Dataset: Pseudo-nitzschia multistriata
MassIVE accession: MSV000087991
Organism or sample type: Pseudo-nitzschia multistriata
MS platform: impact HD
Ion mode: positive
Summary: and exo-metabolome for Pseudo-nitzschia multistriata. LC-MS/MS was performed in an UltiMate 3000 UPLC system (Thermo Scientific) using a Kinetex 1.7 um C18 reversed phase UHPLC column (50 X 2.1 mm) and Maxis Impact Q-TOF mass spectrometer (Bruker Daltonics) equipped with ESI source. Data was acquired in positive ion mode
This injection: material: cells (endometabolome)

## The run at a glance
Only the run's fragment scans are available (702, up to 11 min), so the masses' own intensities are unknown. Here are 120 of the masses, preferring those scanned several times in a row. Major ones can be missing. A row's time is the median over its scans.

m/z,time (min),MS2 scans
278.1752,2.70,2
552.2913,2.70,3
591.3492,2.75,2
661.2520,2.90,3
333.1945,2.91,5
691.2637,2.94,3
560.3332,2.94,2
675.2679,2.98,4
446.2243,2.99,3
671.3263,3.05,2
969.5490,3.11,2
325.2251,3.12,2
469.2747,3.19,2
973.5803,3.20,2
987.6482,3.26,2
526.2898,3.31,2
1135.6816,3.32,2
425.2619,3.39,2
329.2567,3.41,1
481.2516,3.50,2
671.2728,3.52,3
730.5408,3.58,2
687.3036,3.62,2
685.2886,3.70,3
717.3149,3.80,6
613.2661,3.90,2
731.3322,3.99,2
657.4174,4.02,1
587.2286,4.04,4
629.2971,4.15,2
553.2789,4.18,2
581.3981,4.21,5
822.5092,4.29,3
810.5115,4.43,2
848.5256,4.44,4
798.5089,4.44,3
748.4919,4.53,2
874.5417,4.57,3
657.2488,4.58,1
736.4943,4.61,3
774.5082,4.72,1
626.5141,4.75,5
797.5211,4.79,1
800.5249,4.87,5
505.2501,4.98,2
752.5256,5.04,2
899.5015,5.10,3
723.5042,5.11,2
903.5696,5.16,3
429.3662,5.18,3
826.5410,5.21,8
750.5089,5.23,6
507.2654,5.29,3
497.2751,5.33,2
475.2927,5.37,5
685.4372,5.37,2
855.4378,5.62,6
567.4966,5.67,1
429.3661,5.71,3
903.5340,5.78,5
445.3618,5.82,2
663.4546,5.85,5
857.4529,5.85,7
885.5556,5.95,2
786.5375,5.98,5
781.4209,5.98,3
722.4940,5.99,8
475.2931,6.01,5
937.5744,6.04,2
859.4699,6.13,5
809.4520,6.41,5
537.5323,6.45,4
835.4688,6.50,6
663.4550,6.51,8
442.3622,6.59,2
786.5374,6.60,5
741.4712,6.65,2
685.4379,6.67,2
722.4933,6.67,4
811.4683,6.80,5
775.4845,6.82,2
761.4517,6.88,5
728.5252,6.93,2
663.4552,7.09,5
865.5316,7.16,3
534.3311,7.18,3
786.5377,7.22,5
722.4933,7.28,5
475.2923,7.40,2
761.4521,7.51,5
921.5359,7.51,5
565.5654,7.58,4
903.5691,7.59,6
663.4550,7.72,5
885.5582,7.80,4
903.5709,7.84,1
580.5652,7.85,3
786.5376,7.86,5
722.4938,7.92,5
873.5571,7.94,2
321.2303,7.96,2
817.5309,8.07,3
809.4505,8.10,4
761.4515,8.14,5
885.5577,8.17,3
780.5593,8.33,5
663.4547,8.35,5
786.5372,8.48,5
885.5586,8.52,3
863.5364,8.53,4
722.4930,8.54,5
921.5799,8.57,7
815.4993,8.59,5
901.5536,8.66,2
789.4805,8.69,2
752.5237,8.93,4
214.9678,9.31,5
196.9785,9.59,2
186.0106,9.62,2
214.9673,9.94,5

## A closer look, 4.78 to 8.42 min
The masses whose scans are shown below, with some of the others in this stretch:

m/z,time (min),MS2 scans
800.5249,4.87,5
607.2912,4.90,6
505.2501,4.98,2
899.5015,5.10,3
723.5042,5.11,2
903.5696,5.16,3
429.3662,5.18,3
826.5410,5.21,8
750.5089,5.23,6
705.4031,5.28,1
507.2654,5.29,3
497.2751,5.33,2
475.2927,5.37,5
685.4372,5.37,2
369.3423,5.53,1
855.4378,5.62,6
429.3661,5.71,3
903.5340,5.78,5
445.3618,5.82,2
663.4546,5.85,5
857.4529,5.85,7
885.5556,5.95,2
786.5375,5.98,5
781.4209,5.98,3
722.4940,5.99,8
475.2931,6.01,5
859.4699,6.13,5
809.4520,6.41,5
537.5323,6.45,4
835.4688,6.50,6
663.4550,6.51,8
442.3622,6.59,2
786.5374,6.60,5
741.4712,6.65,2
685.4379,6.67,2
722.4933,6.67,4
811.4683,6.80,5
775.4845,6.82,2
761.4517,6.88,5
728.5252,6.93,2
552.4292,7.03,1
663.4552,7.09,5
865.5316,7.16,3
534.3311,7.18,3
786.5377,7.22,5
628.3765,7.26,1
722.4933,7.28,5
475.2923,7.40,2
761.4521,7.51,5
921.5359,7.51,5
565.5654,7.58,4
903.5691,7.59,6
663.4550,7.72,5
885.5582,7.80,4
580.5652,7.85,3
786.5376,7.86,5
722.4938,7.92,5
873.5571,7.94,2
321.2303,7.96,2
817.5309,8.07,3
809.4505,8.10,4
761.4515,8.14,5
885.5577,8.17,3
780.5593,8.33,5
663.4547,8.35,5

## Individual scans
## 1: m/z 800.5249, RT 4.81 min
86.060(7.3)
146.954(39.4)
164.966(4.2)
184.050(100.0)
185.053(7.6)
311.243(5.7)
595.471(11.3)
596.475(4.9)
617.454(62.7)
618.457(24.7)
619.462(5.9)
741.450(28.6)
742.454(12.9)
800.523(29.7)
Tentative composition C44H76NNaO8P+. Estimated probability 0.71. Class: Glycerophospholipids.
Peak formulas, by exact mass: 86.060: C4H8NO+

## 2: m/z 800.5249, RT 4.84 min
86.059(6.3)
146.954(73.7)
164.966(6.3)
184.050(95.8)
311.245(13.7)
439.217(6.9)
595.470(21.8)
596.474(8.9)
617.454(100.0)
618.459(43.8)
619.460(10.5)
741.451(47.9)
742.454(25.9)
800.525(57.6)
Tentative composition C44H76NNaO8P+. Estimated probability 0.71. Class: Glycerophospholipids.
Peak formulas, by exact mass: 800.525: precursor; 742.454: C41H68NaO8P+•; 86.059: C4H8NO+

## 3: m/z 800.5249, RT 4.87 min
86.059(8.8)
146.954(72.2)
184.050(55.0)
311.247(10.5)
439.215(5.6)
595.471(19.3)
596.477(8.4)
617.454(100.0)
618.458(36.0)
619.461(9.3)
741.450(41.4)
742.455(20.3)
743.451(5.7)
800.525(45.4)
Tentative composition C44H76NNaO8P+. Estimated probability 0.71. Class: Glycerophospholipids.
Peak formulas, by exact mass: 800.525: precursor; 86.059: C4H8NO+

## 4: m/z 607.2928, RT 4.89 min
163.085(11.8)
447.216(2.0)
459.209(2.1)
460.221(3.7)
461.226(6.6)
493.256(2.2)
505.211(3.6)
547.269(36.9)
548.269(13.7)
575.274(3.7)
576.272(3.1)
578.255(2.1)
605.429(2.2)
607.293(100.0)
Tentative composition C36H39N4O5+. Estimated probability 0.63. Class: Tetrapyrroles and derivatives.
Peak formulas, by exact mass: 607.293: precursor; 547.269: C34H35N4O3+ (loss of C2H4O2); 505.211: C32H29N2O4+; 460.221: C27H30N3O4+; 447.216: C28H31O5+

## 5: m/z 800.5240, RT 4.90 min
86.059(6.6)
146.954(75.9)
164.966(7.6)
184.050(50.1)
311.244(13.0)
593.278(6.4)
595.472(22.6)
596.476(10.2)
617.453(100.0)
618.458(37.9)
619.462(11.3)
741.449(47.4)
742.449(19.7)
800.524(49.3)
Tentative composition C44H76NNaO8P+. Estimated probability 0.71. Class: Glycerophospholipids.
Peak formulas, by exact mass: 800.524: precursor; 595.472: C39H63O4+; 86.059: C4H8NO+

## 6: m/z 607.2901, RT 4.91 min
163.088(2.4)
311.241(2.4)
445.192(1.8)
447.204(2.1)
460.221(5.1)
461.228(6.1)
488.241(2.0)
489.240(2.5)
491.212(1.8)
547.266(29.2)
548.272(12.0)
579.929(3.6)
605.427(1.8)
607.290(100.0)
Tentative composition C36H39N4O5+. This scan alone may not settle the call.

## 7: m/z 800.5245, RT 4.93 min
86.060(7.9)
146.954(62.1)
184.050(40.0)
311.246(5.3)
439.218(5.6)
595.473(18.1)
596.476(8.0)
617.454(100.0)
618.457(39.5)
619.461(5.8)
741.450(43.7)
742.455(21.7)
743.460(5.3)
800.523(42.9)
Tentative composition C44H76NNaO8P+. Estimated probability 0.71. Class: Glycerophospholipids.
Peak formulas, by exact mass: 800.523: precursor; 595.473: C39H63O4+; 86.060: C4H8NO+

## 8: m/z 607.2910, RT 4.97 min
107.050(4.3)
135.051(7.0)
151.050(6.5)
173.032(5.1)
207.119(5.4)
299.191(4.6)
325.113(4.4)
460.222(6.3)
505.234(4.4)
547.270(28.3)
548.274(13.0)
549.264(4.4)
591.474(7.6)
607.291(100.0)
Tentative composition C36H39N4O5+. This scan alone may not settle the call. Estimated probability 0.65.
Peak formulas, by exact mass: 607.291: precursor; 547.270: C34H35N4O3+ (loss of C2H4O2); 460.222: C27H30N3O4+; 173.032: C6H7NO5+•; 151.050: C7H7N2O2+; 107.050: C7H7O+

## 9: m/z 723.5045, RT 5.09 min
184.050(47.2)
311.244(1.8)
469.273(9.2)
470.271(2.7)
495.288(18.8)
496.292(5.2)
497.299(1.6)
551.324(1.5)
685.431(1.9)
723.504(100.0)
Tentative composition C39H72NaO10+. This scan alone may not settle the call. Estimated probability 0.78.

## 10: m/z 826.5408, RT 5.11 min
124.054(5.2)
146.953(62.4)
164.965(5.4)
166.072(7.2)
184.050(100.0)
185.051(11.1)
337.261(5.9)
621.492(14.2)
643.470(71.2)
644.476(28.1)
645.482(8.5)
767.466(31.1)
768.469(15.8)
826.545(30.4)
Mass differences fit C3H9N to 767.466. Fragments with one fitting formula: 166.072 C6H8N5O+. Formula: undetermined. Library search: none.

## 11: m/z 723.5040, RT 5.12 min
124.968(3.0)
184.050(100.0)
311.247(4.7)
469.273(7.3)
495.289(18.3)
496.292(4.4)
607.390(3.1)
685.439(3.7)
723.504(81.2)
Tentative composition C39H72NaO10+. This scan alone may not settle the call. Estimated probability 0.78.

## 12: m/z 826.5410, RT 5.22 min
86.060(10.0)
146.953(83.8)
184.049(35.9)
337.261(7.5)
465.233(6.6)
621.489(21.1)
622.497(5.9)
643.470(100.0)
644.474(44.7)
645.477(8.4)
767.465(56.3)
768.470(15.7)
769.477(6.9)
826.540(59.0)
Mass differences fit C3H9N to 767.465. Fragments with one fitting formula: 86.060 C4H8NO+. Formula: undetermined. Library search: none.

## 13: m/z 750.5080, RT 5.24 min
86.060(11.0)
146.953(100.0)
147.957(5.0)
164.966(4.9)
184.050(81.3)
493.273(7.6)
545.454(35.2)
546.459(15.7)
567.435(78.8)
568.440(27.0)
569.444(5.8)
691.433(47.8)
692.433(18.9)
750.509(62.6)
Mass differences fit C3H9N to 691.433. Fragments with one fitting formula: 86.060 C4H8NO+. Formula: undetermined. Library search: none.

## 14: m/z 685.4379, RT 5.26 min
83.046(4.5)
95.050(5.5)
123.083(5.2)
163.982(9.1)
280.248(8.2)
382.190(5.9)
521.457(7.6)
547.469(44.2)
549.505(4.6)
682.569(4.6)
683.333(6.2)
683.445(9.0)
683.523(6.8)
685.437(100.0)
Composition C42H63NaO4P+; not identified further. Another ion of the same compound would help confirm this.

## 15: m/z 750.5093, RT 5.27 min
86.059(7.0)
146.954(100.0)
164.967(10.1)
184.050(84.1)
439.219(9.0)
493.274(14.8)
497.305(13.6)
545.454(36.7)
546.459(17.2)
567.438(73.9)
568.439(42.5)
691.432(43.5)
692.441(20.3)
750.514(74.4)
Tentative formulas, best first: C37H78NNaO8PS+, score 0.08. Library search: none.

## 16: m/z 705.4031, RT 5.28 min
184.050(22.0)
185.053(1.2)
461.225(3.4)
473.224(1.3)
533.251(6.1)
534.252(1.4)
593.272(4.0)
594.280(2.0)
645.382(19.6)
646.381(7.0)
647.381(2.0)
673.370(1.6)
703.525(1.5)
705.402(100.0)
Mass differences fit C2H4O2 to 645.382. Formula: undetermined. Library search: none.

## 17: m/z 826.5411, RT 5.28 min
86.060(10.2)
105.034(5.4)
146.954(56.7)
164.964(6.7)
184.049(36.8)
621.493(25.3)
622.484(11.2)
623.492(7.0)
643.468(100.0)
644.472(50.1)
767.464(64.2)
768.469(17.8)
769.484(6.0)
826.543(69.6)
Mass differences fit C3H9N to 767.464. Fragments with one fitting formula: 86.060 C4H8NO+. Formula: undetermined. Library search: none.

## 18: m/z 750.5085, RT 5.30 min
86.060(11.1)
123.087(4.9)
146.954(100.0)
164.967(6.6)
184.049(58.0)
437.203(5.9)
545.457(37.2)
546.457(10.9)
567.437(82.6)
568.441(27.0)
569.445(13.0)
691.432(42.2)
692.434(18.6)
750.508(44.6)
Mass differences fit C3H9N to 691.432. Fragments with one fitting formula: 86.060 C4H8NO+. Formula: undetermined. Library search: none.

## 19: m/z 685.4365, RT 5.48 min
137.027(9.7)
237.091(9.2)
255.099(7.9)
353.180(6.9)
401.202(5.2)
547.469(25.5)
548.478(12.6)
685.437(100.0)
Composition C42H63NaO4P+; not identified further. Another ion of the same compound would help confirm this.

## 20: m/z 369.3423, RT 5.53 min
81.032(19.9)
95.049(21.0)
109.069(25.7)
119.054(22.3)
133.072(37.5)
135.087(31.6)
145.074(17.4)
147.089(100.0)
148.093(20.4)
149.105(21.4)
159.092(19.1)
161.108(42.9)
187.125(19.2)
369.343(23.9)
Fragments with one fitting formula: 161.108 C10H13N2+, 159.092 C10H11N2+, 95.049 C6H7O+. Often a marker: 159.092 (tryptophan immonium); isomers are possible. Formula: undetermined. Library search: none.

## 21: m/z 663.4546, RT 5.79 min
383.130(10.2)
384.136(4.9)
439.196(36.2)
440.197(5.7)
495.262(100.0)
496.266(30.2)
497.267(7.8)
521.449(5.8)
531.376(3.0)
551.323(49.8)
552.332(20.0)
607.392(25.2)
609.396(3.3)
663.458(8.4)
Composition C42H64O4P+; not identified further. This scan alone may not settle the call.

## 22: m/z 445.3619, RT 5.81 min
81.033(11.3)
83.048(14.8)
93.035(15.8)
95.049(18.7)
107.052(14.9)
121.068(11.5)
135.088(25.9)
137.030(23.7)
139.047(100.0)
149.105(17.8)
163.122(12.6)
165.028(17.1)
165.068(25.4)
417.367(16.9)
Mass differences fit CO to 417.367. Fragments with one fitting formula: 95.049 C6H7O+. Formula: undetermined. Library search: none.

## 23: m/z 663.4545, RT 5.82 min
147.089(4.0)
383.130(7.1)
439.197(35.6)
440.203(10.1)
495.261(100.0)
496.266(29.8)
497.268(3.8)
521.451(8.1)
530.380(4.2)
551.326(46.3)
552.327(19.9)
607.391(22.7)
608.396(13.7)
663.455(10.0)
Tentative composition C42H64O4P+. This spectrum alone may not be enough to confirm it.

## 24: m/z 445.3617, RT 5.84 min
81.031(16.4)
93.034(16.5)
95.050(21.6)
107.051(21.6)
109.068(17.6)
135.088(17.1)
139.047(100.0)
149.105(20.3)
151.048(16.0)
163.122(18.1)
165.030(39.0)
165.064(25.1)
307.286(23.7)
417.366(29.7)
Mass differences fit CO to 417.366. Fragments with one fitting formula: 93.034 C6H5O+. Formula: undetermined. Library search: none.

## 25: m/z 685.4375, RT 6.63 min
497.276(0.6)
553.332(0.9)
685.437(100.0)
Tentative composition C42H63NaO4P+. Another ion of the same compound would help confirm this.

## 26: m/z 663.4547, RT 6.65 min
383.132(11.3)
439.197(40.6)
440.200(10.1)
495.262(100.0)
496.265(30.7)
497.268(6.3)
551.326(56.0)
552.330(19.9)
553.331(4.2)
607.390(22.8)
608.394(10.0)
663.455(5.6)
Composition C42H64O4P+; not identified further. This scan alone may not settle the call.

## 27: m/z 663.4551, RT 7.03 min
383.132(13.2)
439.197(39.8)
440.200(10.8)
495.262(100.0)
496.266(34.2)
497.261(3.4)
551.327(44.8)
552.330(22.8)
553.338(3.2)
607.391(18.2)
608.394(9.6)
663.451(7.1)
Composition C42H64O4P+; not identified further. This scan alone may not settle the call.

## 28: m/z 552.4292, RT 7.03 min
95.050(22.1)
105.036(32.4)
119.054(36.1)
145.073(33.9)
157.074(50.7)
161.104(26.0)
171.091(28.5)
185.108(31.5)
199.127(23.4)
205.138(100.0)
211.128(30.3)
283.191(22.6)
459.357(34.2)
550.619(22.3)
Fragments with one fitting formula: 171.091 C11H11N2+. Formula: undetermined. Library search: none.

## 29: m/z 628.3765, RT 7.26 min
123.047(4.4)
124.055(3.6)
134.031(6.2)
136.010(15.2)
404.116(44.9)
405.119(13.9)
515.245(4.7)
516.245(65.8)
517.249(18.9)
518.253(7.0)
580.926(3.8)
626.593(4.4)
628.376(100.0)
Composition C38H50N3O5+; not identified further. This scan alone may not settle the call.

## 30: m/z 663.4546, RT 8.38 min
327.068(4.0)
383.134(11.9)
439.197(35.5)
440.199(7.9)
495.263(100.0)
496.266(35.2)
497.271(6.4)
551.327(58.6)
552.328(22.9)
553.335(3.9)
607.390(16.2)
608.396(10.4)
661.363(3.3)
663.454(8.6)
Putatively Tris(2,4-di-tert-butylphenyl)phosphate (C42H63O4P, [M+H]+): CC(C)(C)c1ccc(OP(=O)(Oc2ccc(C(C)(C)C)cc2C(C)(C)C)Oc2ccc(C(C)(C)C)cc2C(C)(C)C)c(C(C)(C)C)c1. Belongs to Organic phosphoric acids and derivatives.
Peak formulas, by exact mass: 663.454: precursor; 607.390: C38H56O4P+ (loss of C4H8); 551.327: C34H48O4P+

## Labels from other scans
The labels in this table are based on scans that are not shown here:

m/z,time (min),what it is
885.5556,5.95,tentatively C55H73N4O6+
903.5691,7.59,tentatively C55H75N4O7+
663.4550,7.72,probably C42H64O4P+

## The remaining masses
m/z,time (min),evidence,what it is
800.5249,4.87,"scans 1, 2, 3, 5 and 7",tentatively C44H76NNaO8P+
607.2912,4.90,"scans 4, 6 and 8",tentatively C36H39N4O5+
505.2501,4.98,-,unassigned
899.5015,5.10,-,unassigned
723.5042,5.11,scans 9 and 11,tentatively C39H72NaO10+
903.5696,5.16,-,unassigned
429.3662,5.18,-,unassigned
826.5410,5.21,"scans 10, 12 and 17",unassigned
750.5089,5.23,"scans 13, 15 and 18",unassigned
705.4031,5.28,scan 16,unassigned
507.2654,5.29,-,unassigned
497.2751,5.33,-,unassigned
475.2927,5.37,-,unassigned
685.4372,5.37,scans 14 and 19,probably C42H63NaO4P+
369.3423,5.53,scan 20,unassigned
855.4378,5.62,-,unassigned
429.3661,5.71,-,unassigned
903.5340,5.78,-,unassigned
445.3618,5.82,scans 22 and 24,unassigned
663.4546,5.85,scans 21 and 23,probably C42H64O4P+
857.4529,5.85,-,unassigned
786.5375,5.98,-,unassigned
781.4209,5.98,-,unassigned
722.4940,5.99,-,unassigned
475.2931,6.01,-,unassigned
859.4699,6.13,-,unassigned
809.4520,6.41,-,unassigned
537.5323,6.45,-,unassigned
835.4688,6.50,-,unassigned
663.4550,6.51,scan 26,probably C42H64O4P+
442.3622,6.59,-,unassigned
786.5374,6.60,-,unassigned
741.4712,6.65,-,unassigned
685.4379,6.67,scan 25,tentatively C42H63NaO4P+
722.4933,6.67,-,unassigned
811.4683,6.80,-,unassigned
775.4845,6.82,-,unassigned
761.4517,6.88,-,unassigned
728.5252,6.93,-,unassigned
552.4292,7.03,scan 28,unassigned
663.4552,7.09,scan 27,probably C42H64O4P+
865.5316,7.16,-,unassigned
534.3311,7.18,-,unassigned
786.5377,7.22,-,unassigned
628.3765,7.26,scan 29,probably C38H50N3O5+
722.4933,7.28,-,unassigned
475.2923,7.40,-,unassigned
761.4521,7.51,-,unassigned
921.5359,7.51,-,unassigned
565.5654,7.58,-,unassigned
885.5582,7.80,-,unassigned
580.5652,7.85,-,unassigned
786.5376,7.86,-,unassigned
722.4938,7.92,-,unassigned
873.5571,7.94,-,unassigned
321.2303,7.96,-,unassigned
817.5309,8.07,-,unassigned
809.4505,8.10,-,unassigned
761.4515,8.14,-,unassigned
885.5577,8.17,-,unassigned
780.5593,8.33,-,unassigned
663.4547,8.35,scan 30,"putatively Tris(2,4-di-tert-butylphenyl)phosphate, C42H63O4P [M+H]+, usually a lab contaminant"